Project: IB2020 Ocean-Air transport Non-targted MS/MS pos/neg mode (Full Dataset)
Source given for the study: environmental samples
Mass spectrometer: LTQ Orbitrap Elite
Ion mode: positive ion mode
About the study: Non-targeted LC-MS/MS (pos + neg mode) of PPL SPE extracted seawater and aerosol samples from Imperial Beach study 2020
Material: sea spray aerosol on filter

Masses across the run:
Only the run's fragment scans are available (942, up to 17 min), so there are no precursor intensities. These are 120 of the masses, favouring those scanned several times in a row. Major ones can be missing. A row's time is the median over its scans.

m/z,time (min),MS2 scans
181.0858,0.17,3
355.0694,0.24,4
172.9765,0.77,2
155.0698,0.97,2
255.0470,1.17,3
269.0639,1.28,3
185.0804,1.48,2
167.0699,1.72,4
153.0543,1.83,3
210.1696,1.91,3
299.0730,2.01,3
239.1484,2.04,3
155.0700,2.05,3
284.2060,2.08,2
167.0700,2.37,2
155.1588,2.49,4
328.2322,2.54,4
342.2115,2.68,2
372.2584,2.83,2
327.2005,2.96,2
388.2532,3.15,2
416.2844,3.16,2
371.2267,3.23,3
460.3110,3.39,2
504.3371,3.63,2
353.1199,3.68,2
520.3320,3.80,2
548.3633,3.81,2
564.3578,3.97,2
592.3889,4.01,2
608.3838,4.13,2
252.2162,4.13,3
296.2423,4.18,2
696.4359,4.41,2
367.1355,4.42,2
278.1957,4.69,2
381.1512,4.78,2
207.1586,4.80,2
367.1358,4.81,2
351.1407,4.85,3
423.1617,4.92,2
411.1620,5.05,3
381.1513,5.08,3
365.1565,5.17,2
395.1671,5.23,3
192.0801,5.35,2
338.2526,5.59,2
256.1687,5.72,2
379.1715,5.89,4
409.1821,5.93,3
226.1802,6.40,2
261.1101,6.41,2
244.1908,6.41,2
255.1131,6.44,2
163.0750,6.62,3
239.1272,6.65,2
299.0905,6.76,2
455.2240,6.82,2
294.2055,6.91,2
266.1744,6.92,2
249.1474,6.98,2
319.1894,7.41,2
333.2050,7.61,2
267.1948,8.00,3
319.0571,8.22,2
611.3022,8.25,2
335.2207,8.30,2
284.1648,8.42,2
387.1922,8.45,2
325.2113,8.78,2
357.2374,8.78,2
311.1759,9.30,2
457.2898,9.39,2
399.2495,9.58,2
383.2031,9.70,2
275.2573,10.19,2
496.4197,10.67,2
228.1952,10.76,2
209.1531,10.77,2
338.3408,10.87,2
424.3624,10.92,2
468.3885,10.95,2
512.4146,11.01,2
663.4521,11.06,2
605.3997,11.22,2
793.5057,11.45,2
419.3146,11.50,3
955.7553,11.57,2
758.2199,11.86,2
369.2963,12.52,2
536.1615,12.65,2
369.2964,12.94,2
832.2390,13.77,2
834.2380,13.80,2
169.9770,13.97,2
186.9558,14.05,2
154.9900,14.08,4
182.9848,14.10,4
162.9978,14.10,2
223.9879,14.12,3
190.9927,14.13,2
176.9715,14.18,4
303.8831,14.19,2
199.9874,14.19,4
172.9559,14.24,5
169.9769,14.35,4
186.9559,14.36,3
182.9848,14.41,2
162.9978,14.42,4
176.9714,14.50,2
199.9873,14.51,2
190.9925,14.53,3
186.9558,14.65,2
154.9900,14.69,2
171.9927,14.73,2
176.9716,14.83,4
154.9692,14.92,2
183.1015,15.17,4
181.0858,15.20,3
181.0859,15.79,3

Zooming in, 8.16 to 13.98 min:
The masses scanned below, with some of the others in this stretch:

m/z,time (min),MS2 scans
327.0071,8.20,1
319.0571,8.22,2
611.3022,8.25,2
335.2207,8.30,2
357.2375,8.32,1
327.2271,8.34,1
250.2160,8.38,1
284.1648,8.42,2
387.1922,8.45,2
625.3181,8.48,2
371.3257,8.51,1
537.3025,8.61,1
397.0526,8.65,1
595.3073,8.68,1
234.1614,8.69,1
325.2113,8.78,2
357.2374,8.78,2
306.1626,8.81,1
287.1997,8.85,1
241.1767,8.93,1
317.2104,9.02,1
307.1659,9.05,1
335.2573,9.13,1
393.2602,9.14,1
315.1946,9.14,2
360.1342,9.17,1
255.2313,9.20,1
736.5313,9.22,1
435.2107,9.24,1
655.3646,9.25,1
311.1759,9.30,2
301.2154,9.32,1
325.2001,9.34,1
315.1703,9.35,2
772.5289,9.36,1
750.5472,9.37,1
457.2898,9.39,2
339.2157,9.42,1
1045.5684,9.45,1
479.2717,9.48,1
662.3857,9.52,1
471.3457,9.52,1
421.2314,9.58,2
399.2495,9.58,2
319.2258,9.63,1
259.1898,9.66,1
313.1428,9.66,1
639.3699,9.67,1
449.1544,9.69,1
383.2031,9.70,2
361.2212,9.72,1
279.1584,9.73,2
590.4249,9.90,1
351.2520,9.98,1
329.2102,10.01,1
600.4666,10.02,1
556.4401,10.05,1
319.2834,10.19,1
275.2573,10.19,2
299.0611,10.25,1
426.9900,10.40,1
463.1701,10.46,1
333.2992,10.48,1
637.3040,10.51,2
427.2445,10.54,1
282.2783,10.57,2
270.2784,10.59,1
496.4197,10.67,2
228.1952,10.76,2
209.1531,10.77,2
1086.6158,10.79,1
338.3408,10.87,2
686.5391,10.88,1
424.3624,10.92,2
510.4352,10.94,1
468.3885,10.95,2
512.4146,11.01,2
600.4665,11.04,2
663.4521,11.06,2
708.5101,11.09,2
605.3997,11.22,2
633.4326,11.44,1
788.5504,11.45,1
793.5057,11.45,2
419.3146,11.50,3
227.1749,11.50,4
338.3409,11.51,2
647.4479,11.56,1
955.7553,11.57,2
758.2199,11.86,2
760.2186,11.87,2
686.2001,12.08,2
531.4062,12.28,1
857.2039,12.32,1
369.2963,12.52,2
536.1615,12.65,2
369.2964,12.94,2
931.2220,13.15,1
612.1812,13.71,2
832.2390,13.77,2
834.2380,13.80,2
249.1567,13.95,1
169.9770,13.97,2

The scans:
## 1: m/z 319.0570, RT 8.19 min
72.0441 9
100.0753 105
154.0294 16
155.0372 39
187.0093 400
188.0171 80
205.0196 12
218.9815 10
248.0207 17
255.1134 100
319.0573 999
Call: C10H20N2NaO2S3+; most likely C10H20N2O2S3 as [M+Na]+. No structure assigned. Confidence 0.80.
Possible structures for C10H20N2O2S3 [M+Na]+ (probability): CCN(CC)C(=O)SSSC(=O)N(CC)CC (in silico) (0.20); not listed (0.80)
Annotated peaks: 100.0753: C5H10NO+; 154.0294: C5H9NNaOS+; 188.0171: C5H11NNaOS2+; 248.0207: C7H15NNaOS3+ (C3H5NO lost); 255.1134: C10H20N2NaO2S+ (S2 lost); 319.0573: C10H20N2NaO2S3+ (precursor)

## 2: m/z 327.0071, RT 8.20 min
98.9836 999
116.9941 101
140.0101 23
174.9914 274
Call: Ion formula probably C9H19Cl3O4P+. Confidence 0.88. Likely class: Organic phosphoric acids and derivatives.

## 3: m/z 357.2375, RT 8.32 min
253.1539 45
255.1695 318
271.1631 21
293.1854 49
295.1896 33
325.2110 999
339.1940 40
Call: Composition C18H33N2O5+; not identified further. Confidence 0.97.
Annotated peaks: 253.1539: C13H21N2O3+; 255.1695: C13H23N2O3+; 293.1854: C16H25N2O3+; 325.2110: C17H29N2O4+ (CH4O lost)

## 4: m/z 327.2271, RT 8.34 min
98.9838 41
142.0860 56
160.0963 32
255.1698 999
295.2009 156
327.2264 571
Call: C17H31N2O4+; most likely C17H30N2O4 as [M+H]+. No structure assigned. Confidence 0.73.
Annotated peaks: 142.0860: C7H12NO2+; 255.1698: C13H23N2O3+ (C4H8O lost); 295.2009: C16H27N2O3+ (CH4O lost); 327.2264: C17H31N2O4+ (precursor)

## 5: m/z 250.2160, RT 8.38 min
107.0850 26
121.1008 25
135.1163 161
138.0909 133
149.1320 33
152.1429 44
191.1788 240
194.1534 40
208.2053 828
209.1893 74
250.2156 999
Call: Composition C16H28NO+; not identified further. Confidence 0.99.
Annotated peaks: 135.1163: C10H15+; 138.0909: C8H12NO+; 149.1320: C11H17+; 152.1429: C10H18N+ (C6H10O lost); 191.1788: C14H23+ (C2H5NO lost); 194.1534: C12H20NO+ (C4H8 lost); 208.2053: C14H26N+ (C2H2O lost); 209.1893: C14H25O+ (C2H3N lost); 250.2156: C16H28NO+ (precursor)

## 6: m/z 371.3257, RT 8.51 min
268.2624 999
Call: Composition C21H43N2O3+; not identified further. Confidence 1.00.
Annotated peaks: 268.2624: C17H34NO+

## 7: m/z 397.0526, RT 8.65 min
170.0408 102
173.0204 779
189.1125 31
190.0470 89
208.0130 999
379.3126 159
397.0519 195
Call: [M+H]+ of C16H11ClF6N2O: Fluopyram, O=C(NCCc1ncc(C(F)(F)F)cc1Cl)c1ccccc1C(F)(F)F. Confidence 0.94. Likely class: Benzene and substituted derivatives.
Possible structures for C16H11ClF6N2O [M+H]+ (probability): Fluopyram, O=C(NCCc1ncc(C(F)(F)F)cc1Cl)c1ccccc1C(F)(F)F (0.94); not listed (0.06)
Annotated peaks: 170.0408: C8H6F2NO+; 173.0204: C8H4F3O+ from *C(=O)c1ccccc1C(F)(F)F; 190.0470: C8H7F3NO+ from *NC(=O)c1ccccc1C(F)(F)F; 208.0130: C8H6ClF3N+ from *CCc1ncc(C(F)(F)F)cc1Cl; 397.0519: C16H12ClF6N2O+ (precursor)

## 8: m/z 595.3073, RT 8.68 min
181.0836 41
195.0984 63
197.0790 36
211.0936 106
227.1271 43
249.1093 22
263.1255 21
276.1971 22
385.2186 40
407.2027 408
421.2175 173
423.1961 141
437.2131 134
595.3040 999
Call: Ion formula probably C29H48NaO11+. Confidence 0.63.
Annotated peaks: 181.0836: C8H14NaO3+; 195.0984: C9H16NaO3+; 211.0936: C9H16NaO4+; 227.1271: C12H19O4+; 249.1093: C12H18NaO4+; 385.2186: C18H34NaO7+; 407.2027: C20H32NaO7+; 421.2175: C21H34NaO7+; 423.1961: C20H32NaO8+; 437.2131: C21H34NaO8+; 595.3040: C29H48NaO11+ (precursor)

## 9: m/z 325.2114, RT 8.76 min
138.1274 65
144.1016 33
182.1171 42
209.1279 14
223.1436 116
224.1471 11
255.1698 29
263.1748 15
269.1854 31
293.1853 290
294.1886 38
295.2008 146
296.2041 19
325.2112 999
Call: Composition C17H29N2O4+; not identified further. Confidence 0.99.
Annotated peaks: 138.1274: C9H16N+; 144.1016: C7H14NO2+; 182.1171: C10H16NO2+; 209.1279: C11H17N2O2+; 223.1436: C12H19N2O2+; 255.1698: C13H23N2O3+ (C4H6O lost); 263.1748: C15H23N2O2+ (C2H6O2 lost); 269.1854: C14H25N2O3+ (C3H4O lost); 293.1853: C16H25N2O3+ (CH4O lost); 295.2008: C16H27N2O3+ (CH2O lost); 325.2112: C17H29N2O4+ (precursor)

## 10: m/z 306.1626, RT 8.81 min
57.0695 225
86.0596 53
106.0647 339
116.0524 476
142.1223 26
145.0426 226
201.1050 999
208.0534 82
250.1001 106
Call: [M+H]+ of buprofezin (C16H23N3OS); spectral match. CC(C)N1C(=O)N(c2ccccc2)CSC1=NC(C)(C)C.
Annotated peaks: 57.0695: C4H9+ from *C(C)(C)C; 86.0596: C4H8NO+; 106.0647: C7H8N+; 116.0524: C5H10NS+; 145.0426: C5H9N2OS+; 201.1050: C9H17N2OS+; 250.1001: C12H16N3OS+ from *N=C1SCN(c2ccccc2)C(=O)N1C(C)C

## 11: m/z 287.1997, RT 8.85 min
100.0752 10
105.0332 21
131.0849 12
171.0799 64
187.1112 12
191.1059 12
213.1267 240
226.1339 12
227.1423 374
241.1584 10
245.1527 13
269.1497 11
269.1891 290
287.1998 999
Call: Composition C19H27O2+; not identified further. Confidence 1.00.
Annotated peaks: 105.0332: C7H5O+; 171.0799: C12H11O+; 213.1267: C15H17O+ (C4H10O lost); 227.1423: C16H19O+ (C3H8O lost); 269.1891: C19H25O+ (H2O lost); 287.1998: C19H27O2+ (precursor)

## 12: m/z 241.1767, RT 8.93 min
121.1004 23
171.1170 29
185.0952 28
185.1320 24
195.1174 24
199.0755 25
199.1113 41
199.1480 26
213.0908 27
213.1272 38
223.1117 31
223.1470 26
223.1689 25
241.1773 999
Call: Composition C12H26NaO3+; not identified further. Another ion of the same compound would help confirm this.

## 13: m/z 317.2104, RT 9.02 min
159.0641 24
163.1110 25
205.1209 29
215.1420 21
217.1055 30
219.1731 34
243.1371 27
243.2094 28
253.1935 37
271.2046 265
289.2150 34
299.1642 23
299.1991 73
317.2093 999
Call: Composition C20H29O3+; not identified further. Confidence 1.00.
Annotated peaks: 163.1110: C11H15O+; 205.1209: C13H17O2+; 215.1420: C15H19O+; 219.1731: C15H23O+ (C5H6O2 lost); 243.1371: C16H19O2+ (C4H10O lost); 243.2094: C18H27+ (C2H2O3 lost); 253.1935: C19H25+ (CH2O2 + H2O lost); 271.2046: C19H27O+ (CH2O2 lost); 289.2150: C19H29O2+ (CO lost); 299.1991: C20H27O2+ (H2O lost); 317.2093: C20H29O3+ (precursor)

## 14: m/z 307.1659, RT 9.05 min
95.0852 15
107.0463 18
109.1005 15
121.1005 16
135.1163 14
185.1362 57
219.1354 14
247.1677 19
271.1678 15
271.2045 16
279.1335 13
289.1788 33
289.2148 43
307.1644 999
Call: Precursor loses C2H4 to 279.1335. Low-mass fragments fit 135.1163 C10H15+, 121.1005 C9H13+, 109.1005 C8H13+, 95.0852 C7H11+. No confident formula. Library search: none.

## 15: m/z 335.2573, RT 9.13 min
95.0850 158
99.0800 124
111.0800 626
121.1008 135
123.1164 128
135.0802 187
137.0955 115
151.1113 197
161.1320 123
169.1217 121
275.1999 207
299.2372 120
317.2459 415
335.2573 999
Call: C21H35O3+; most likely C21H34O3 as [M+H]+. No structure assigned. Confidence 0.90.
Annotated peaks: 95.0850: C7H11+; 99.0800: C6H11O+; 111.0800: C7H11O+; 121.1008: C9H13+; 123.1164: C9H15+; 135.0802: C9H11O+; 137.0955: C9H13O+; 151.1113: C10H15O+; 161.1320: C12H17+; 169.1217: C10H17O2+; 275.1999: C18H27O2+ (C3H8O lost); 317.2459: C21H33O2+ (H2O lost); 335.2573: C21H35O3+ (precursor)

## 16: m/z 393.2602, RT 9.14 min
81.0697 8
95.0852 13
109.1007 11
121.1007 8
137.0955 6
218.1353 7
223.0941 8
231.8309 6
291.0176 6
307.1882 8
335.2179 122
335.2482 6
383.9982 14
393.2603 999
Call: C21H38NaO5+; most likely C21H38O5 as [M+Na]+. No structure assigned. Confidence 0.92.
Possible structures for C21H38O5 [M+Na]+ (probability): CC(CCC(=O)CCC(C)C1OC(C)(C)OCC1C)C1COC(C)(C)O1 (0.05); CC1(C)OCC(CCCCCCCCCCC2OC(C)(C)OC2C=O)O1 (0.04); CCCCOC1CCC(C)(C2COC(C)(C)O2)OC1CCC(C)=CCO (0.03); not listed (0.88)
Annotated peaks: 81.0697: C6H9+; 95.0852: C7H11+; 109.1007: C8H13+; 121.1007: C9H13+; 137.0955: C9H13O+; 223.0941: C10H16NaO4+; 335.2179: C18H32NaO4+ (C3H6O lost); 393.2603: C21H38NaO5+ (precursor)

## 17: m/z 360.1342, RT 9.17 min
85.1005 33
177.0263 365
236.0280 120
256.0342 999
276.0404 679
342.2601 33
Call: Level 2: Penthiopyrad | C16H20F3N3OS | [M+H]+ | CC(C)CC(C)c1sccc1NC(=O)c1cn(C)nc1C(F)(F)F Regioisomers cannot be ruled out by MS2.
Annotated peaks: 85.1005: C6H13+ from *C(C)CC(C)C; 177.0263: C6H4F3N2O+ from *C(=O)c1cn(C)nc1C(F)(F)F; 256.0342: C10H8F2N3OS+; 276.0404: C10H9F3N3OS+ from *c1sccc1NC(=O)c1cn(C)nc1C(F)(F)F

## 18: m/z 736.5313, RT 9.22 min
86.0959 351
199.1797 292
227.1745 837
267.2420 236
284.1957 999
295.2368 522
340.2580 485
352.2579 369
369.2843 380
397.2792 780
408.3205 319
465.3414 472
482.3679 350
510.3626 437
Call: C38H70N7O7+; most likely C38H69N7O7 as [M+H]+. No structure assigned. Confidence 0.93.
Annotated peaks: 86.0959: C5H12N+; 199.1797: C11H23N2O+; 227.1745: C12H23N2O2+; 267.2420: C16H31N2O+; 284.1957: C14H26N3O3+; 295.2368: C17H31N2O2+; 340.2580: C18H34N3O3+; 352.2579: C19H34N3O3+; 369.2843: C19H37N4O3+; 397.2792: C20H37N4O4+; 408.3205: C23H42N3O3+; 465.3414: C25H45N4O4+; 482.3679: C25H48N5O4+; 510.3626: C26H48N5O5+

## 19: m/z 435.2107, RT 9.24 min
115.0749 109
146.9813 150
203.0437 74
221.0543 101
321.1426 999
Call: C18H37NaO8P+; most likely C18H37O8P as [M+Na]+. No structure assigned. Confidence 0.98.
Possible structures for C18H37O8P [M+Na]+ (probability): bis(2-butoxyethyl) 2-(4-oxobutoxy)ethyl phosphate, CCCCOCCOP(=O)(OCCOCCCC)OCCOCCCC=O (0.11); CCCCOCCOP(=O)(OCCOCCCC)OCCOC(=O)CCC (in silico) (0.08); CCCCOCCOP(=O)(OCCOCCCC)OCCOC(=O)C(C)C (in silico) (0.03); not listed (0.78)
Annotated peaks: 115.0749: C6H11O2+; 146.9813: C2H5NaO4P+; 203.0437: C6H13NaO4P+; 221.0543: C6H15NaO5P+; 321.1426: C12H27NaO6P+

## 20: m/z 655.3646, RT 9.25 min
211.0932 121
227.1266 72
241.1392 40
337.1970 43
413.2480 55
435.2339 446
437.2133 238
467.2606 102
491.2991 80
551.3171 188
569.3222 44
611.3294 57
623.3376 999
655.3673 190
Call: C32H56NaO12+; most likely C32H56O12 as [M+Na]+. No structure assigned. Confidence 0.95.
Annotated peaks: 211.0932: C9H16NaO4+; 227.1266: C12H19O4+; 241.1392: C11H22NaO4+; 337.1970: C17H30NaO5+; 435.2339: C22H36NaO7+; 437.2133: C21H34NaO8+; 467.2606: C23H40NaO8+; 551.3171: C28H48NaO9+; 623.3376: C31H52NaO11+ (CH4O lost); 655.3673: C32H56NaO12+ (precursor)

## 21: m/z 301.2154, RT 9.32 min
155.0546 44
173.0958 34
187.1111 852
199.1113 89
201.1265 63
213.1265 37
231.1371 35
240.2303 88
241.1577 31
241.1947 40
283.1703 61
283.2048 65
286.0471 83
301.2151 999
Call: Composition C20H29O2+; not identified further. Confidence 1.00.
Annotated peaks: 173.0958: C12H13O+; 187.1111: C13H15O+; 199.1113: C14H15O+; 201.1265: C14H17O+; 213.1265: C15H17O+ (C5H12O lost); 231.1371: C15H19O2+ (C5H10 lost); 241.1947: C18H25+ (C2H4O2 lost); 283.2048: C20H27O+ (H2O lost); 301.2151: C20H29O2+ (precursor)

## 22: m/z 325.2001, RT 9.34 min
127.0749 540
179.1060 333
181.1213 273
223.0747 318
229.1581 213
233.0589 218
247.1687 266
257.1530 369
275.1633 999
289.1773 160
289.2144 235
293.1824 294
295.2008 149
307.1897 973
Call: C18H29O5+; most likely C18H28O5 as [M+H]+. No structure assigned. Confidence 0.92.
Annotated peaks: 127.0749: C7H11O2+; 179.1060: C11H15O2+; 181.1213: C11H17O2+; 229.1581: C16H21O+; 247.1687: C16H23O2+ (C2H6O3 lost); 257.1530: C17H21O2+; 275.1633: C17H23O3+; 307.1897: C18H27O4+ (H2O lost)

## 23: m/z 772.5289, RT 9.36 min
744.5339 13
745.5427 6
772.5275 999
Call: C39H71N7NaO7+; most likely C39H71N7O7 as [M+Na]+. No structure assigned. Another ion of the same compound would help confirm this. Confidence 0.92.
Annotated peaks: 744.5339: C38H71N7NaO6+ (CO lost); 772.5275: C39H71N7NaO7+ (precursor)

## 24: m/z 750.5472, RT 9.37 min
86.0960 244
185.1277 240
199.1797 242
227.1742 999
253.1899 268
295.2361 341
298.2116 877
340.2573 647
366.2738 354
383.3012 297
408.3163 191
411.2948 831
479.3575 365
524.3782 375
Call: Comes out with scan 23, and together they fit one molecule, C39H71N7O7, as [M+Na]+ there and [M+H]+ here. So this ion is probably C39H72N7O7+.
Possible structures for C39H71N7O7 [M+H]+ (probability): CC(C)CC1NC(=O)C(C)NC(=O)C(CC(C)C)NC(=O)C(CC(C)C)NC(=O)C(CC(C)C)NC(=O)C(CC(C)C)NC(=O)C(CC(C)C)NC1=O (in silico) (0.13); not listed (0.87)
Annotated peaks: 86.0960: C5H12N+; 185.1277: C9H17N2O2+; 199.1797: C11H23N2O+; 227.1742: C12H23N2O2+; 253.1899: C14H25N2O2+; 295.2361: C17H31N2O2+; 298.2116: C15H28N3O3+; 340.2573: C18H34N3O3+; 366.2738: C20H36N3O3+; 408.3163: C18H42N5O5+; 411.2948: C21H39N4O4+; 479.3575: C26H47N4O4+; 524.3782: C27H50N5O5+

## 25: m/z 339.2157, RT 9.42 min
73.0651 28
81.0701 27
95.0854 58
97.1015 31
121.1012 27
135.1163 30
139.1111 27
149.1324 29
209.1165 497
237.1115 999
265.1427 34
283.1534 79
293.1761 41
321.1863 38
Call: C19H31O5+; most likely C19H30O5 as [M+H]+. No structure assigned. Confidence 0.91.
Annotated peaks: 95.0854: C7H11+; 209.1165: C12H17O3+; 237.1115: C13H17O4+; 283.1534: C15H23O5+ (C4H8 lost)

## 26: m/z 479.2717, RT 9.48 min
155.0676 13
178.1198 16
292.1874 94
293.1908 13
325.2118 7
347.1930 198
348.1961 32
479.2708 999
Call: C23H40N2NaO7+; most likely C23H40N2O7 as [M+Na]+. No structure assigned. Confidence 0.81.
Annotated peaks: 155.0676: C6H12NaO3+; 178.1198: C9H17NNaO+; 292.1874: C15H27NNaO3+; 347.1930: C17H28N2NaO4+; 479.2708: C23H40N2NaO7+ (precursor)

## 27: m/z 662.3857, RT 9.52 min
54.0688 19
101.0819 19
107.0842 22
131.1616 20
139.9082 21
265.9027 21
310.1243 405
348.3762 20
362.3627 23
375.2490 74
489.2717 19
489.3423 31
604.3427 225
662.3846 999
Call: C34H57NNaO10+; most likely C34H57NO10 as [M+Na]+. No structure assigned. Confidence 0.73.
Annotated peaks: 107.0842: C8H11+; 310.1243: C13H21NNaO6+; 375.2490: C21H36NaO4+; 604.3427: C31H51NNaO9+ (C3H6O lost); 662.3846: C34H57NNaO10+ (precursor)

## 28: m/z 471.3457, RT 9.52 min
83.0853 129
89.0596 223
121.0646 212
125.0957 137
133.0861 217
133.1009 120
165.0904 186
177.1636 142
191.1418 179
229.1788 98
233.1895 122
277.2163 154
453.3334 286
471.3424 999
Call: C30H47O4+; most likely C30H46O4 as [M+H]+. No structure assigned. Confidence 0.91.
Annotated peaks: 83.0853: C6H11+; 121.0646: C8H9O+; 125.0957: C8H13O+; 133.1009: C10H13+; 165.0904: C10H13O2+; 177.1636: C13H21+; 191.1418: C13H19O+; 229.1788: C13H25O3+; 233.1895: C16H25O+; 453.3334: C30H45O3+ (H2O lost); 471.3424: C30H47O4+ (precursor)

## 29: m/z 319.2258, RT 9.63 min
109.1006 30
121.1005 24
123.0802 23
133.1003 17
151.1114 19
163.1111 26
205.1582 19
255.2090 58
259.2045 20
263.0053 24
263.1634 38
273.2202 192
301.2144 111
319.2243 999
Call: Composition C20H31O3+; not identified further. Confidence 1.00.
Annotated peaks: 109.1006: C8H13+; 121.1005: C9H13+; 123.0802: C8H11O+; 133.1003: C10H13+; 151.1114: C10H15O+; 163.1111: C11H15O+; 205.1582: C14H21O+; 255.2090: C19H27+ (CH2O2 + H2O lost); 259.2045: C18H27O+ (C2H4O2 lost); 263.1634: C16H23O3+ (C4H8 lost); 273.2202: C19H29O+ (CH2O2 lost); 301.2144: C20H29O2+ (H2O lost); 319.2243: C20H31O3+ (precursor)

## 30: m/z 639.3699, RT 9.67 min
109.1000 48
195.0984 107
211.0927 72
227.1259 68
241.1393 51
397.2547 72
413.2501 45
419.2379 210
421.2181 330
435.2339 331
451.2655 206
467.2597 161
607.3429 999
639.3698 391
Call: C32H56NaO11+; most likely C32H56O11 as [M+Na]+. No structure assigned. Confidence 0.94.
Annotated peaks: 109.1000: C8H13+; 195.0984: C9H16NaO3+; 211.0927: C9H16NaO4+; 227.1259: C12H19O4+; 241.1393: C11H22NaO4+; 397.2547: C20H38NaO6+; 413.2501: C20H38NaO7+; 419.2379: C22H36NaO6+; 421.2181: C21H34NaO7+; 435.2339: C22H36NaO7+; 451.2655: C23H40NaO7+; 467.2597: C23H40NaO8+; 607.3429: C31H52NaO10+ (CH4O lost); 639.3698: C32H56NaO11+ (precursor)

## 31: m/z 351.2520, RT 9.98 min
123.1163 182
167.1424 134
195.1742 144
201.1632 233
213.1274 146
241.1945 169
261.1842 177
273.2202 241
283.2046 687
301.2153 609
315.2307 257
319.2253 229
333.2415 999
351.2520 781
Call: Composition C21H35O4+; not identified further. Confidence 1.00.
Annotated peaks: 123.1163: C9H15+; 167.1424: C11H19O+; 195.1742: C13H23O+; 201.1632: C15H21+; 241.1945: C18H25+; 261.1842: C17H25O2+ (C4H10O2 lost); 273.2202: C19H29O+ (C2H6O3 lost); 283.2046: C20H27O+; 301.2153: C20H29O2+; 315.2307: C21H31O2+ (2 H2O lost); 319.2253: C20H31O3+ (CH4O lost); 333.2415: C21H33O3+ (H2O lost); 351.2520: C21H35O4+ (precursor)

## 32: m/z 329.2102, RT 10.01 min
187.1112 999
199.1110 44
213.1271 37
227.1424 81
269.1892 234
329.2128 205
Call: Composition C21H29O3+; not identified further. Confidence 1.00.
Annotated peaks: 187.1112: C13H15O+; 199.1110: C14H15O+; 227.1424: C16H19O+; 269.1892: C19H25O+ (C2H4O2 lost); 329.2128: C21H29O3+ (precursor)

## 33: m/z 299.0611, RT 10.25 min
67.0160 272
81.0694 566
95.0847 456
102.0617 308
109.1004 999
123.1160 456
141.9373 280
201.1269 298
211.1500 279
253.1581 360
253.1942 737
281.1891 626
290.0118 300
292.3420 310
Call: Ion formula probably C9H15O11+. Possibly formed in the source.

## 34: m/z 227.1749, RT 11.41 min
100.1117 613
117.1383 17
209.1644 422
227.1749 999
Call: [M+H]+ of C12H22N2O2; best candidate, uncertain: 1,8-diazacyclotetradecane-2,7-dione, O=C1CCCCC(=O)NCCCCCCN1. Confidence 0.65.
Possible structures for C12H22N2O2 [M+H]+ (probability): 1,8-diazacyclotetradecane-2,7-dione, O=C1CCCCC(=O)NCCCCCCN1 (0.65); not listed (0.35)
Annotated peaks: 100.1117: C6H14N+; 209.1644: C12H21N2O+ (H2O lost); 227.1749: C12H23N2O2+ (precursor)

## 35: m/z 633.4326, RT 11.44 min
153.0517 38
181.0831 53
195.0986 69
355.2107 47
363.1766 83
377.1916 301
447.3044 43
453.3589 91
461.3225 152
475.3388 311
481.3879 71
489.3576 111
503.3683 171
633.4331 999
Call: Ion formula probably C35H62NaO8+.
Annotated peaks: 153.0517: C6H10NaO3+; 181.0831: C8H14NaO3+; 195.0986: C9H16NaO3+; 355.2107: C19H31O6+; 363.1766: C18H28NaO6+; 377.1916: C19H30NaO6+; 461.3225: C26H46NaO5+; 481.3879: C29H53O5+; 503.3683: C29H52NaO5+; 633.4331: C35H62NaO8+ (precursor)

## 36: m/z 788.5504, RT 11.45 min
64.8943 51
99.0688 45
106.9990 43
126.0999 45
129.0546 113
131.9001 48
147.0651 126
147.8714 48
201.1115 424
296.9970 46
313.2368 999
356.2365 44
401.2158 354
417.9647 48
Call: C42H78NO12+; most likely C42H74O12 as [M+NH4]+. No structure assigned. A better scan would help confirm this. Confidence 0.72.
Annotated peaks: 129.0546: C6H9O3+; 147.0651: C6H11O4+; 201.1115: C10H17O4+; 313.2368: C18H33O4+; 356.2365: C26H30N+; 401.2158: C20H33O8+

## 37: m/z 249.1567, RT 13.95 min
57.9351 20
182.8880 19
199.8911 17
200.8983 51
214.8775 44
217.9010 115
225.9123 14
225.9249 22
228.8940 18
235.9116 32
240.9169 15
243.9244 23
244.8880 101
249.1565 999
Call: Composition C12H22N2NaO2+; not identified further. Another ion of the same compound would help confirm this.

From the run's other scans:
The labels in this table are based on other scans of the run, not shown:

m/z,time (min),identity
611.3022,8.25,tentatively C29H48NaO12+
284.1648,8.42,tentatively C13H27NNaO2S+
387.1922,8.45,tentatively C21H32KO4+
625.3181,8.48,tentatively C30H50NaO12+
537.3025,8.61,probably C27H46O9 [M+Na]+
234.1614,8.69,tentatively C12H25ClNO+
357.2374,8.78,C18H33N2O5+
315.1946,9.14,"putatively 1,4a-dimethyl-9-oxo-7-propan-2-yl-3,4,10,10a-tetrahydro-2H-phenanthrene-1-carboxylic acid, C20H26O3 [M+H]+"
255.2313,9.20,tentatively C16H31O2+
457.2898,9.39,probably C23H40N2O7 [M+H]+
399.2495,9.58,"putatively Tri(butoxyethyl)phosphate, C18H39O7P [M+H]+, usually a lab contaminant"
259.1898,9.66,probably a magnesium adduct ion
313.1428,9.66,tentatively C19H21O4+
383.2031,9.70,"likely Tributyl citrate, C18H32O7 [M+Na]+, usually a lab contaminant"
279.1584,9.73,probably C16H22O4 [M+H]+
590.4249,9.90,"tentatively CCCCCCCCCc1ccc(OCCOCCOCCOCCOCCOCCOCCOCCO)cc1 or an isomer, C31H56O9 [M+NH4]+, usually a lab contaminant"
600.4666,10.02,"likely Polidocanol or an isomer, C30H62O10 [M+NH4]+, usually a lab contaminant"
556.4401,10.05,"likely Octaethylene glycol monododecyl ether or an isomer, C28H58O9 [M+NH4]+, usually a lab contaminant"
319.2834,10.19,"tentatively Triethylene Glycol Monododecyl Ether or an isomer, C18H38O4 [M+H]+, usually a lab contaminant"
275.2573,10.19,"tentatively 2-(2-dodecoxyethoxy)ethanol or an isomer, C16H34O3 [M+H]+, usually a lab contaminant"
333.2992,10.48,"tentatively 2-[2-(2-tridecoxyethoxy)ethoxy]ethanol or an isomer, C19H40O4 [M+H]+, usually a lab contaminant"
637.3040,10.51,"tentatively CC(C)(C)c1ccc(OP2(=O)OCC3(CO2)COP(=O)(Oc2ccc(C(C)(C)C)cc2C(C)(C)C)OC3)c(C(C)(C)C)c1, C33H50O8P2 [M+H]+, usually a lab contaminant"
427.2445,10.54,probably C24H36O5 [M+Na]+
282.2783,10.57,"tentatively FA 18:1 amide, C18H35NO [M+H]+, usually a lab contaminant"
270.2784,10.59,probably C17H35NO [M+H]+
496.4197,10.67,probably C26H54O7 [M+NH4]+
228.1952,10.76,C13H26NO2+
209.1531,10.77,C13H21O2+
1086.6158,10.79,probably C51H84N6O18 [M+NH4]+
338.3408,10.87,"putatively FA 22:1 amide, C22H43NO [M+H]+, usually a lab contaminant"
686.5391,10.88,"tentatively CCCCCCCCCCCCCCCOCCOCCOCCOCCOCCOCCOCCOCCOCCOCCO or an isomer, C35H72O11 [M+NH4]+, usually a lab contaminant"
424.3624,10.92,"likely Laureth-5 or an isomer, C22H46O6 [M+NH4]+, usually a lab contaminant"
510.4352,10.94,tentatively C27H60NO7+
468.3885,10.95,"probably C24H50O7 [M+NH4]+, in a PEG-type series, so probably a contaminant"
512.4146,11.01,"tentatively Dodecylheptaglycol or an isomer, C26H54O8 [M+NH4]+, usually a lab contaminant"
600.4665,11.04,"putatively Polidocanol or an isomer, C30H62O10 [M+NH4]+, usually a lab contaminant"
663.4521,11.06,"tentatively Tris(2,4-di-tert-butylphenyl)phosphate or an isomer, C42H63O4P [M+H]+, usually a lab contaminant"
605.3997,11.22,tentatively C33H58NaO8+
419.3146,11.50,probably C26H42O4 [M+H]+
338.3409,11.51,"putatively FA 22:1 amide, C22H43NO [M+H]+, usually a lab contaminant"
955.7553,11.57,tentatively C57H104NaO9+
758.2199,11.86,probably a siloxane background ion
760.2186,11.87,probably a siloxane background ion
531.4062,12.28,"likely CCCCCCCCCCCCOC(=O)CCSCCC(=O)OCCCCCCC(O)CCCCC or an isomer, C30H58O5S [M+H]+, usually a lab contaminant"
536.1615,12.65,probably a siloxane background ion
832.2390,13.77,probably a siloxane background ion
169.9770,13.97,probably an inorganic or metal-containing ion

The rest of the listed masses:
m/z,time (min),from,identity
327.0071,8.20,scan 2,tentatively C9H19Cl3O4P+
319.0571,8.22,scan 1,probably C10H20N2O2S3 [M+Na]+
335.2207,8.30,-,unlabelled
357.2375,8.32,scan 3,C18H33N2O5+
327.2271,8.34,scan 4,probably C17H30N2O4 [M+H]+
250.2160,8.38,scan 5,C16H28NO+
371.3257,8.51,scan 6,C21H43N2O3+
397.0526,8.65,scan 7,"Fluopyram, C16H11ClF6N2O [M+H]+"
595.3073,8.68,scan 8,tentatively C29H48NaO11+
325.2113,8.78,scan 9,C17H29N2O4+
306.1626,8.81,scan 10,"putatively buprofezin, C16H23N3OS [M+H]+"
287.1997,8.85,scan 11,C19H27O2+
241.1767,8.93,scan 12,probably C12H26NaO3+
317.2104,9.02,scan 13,C20H29O3+
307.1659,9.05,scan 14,unlabelled
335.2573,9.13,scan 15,probably C21H34O3 [M+H]+
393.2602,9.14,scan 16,probably C21H38O5 [M+Na]+
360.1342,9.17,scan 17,"putatively Penthiopyrad, C16H20F3N3OS [M+H]+"
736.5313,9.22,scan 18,probably C38H69N7O7 [M+H]+
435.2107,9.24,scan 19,probably C18H37O8P [M+Na]+
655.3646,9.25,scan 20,probably C32H56O12 [M+Na]+
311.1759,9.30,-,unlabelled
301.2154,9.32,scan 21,C20H29O2+
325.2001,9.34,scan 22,probably C18H28O5 [M+H]+
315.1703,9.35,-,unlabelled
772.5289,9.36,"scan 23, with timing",probably [M+Na]+ of the molecule that gives 750.5472 (C39H71N7O7)
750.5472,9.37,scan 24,probably C39H71N7O7 [M+H]+
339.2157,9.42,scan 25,probably C19H30O5 [M+H]+
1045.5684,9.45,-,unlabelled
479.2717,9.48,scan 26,probably C23H40N2O7 [M+Na]+
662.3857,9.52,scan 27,probably C34H57NO10 [M+Na]+
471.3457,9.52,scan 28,probably C30H46O4 [M+H]+
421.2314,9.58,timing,"probably [M+Na]+ of the molecule that gives 399.2495 (putatively Tri(butoxyethyl)phosphate), usually a lab contaminant"
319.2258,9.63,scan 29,C20H31O3+
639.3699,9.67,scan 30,probably C32H56O11 [M+Na]+
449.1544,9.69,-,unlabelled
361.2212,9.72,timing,"probably [M+H]+ of the molecule that gives 383.2031 (likely Tributyl citrate), usually a lab contaminant"
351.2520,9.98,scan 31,C21H35O4+
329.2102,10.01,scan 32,C21H29O3+
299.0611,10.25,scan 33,tentatively C9H15O11+
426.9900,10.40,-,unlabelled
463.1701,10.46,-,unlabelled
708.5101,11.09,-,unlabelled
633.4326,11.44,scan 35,tentatively C35H62NaO8+
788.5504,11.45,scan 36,probably C42H74O12 [M+NH4]+
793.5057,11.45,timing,probably [M+Na]+ of the molecule that gives 788.5504 (C42H74O12)
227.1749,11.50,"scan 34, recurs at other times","tentatively 1,8-diazacyclotetradecane-2,7-dione, C12H22N2O2 [M+H]+, usually a lab contaminant (perhaps background, or a peak's tail)"
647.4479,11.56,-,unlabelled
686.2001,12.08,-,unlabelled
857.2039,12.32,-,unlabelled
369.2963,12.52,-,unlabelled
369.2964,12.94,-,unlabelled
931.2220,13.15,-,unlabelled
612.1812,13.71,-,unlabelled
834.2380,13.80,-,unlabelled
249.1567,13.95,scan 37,probably C12H22N2NaO2+

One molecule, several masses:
- At 9.37 min, 2 masses probably come from one molecule, C39H71N7O7: 750.5472 [M+H]+ and 772.5289 [M+Na]+.
- At 9.58 min, 2 masses probably come from one molecule, putatively Tri(butoxyethyl)phosphate (C18H39O7P), usually a lab contaminant: 399.2495 [M+H]+ and 421.2314 [M+Na]+.
- At 9.70 min, 2 masses probably come from one molecule, likely Tributyl citrate (C18H32O7), usually a lab contaminant: 383.2031 [M+Na]+ and 361.2212 [M+H]+.
- At 11.45 min, 2 masses probably come from one molecule, C42H74O12: 788.5504 [M+NH4]+ and 793.5057 [M+Na]+.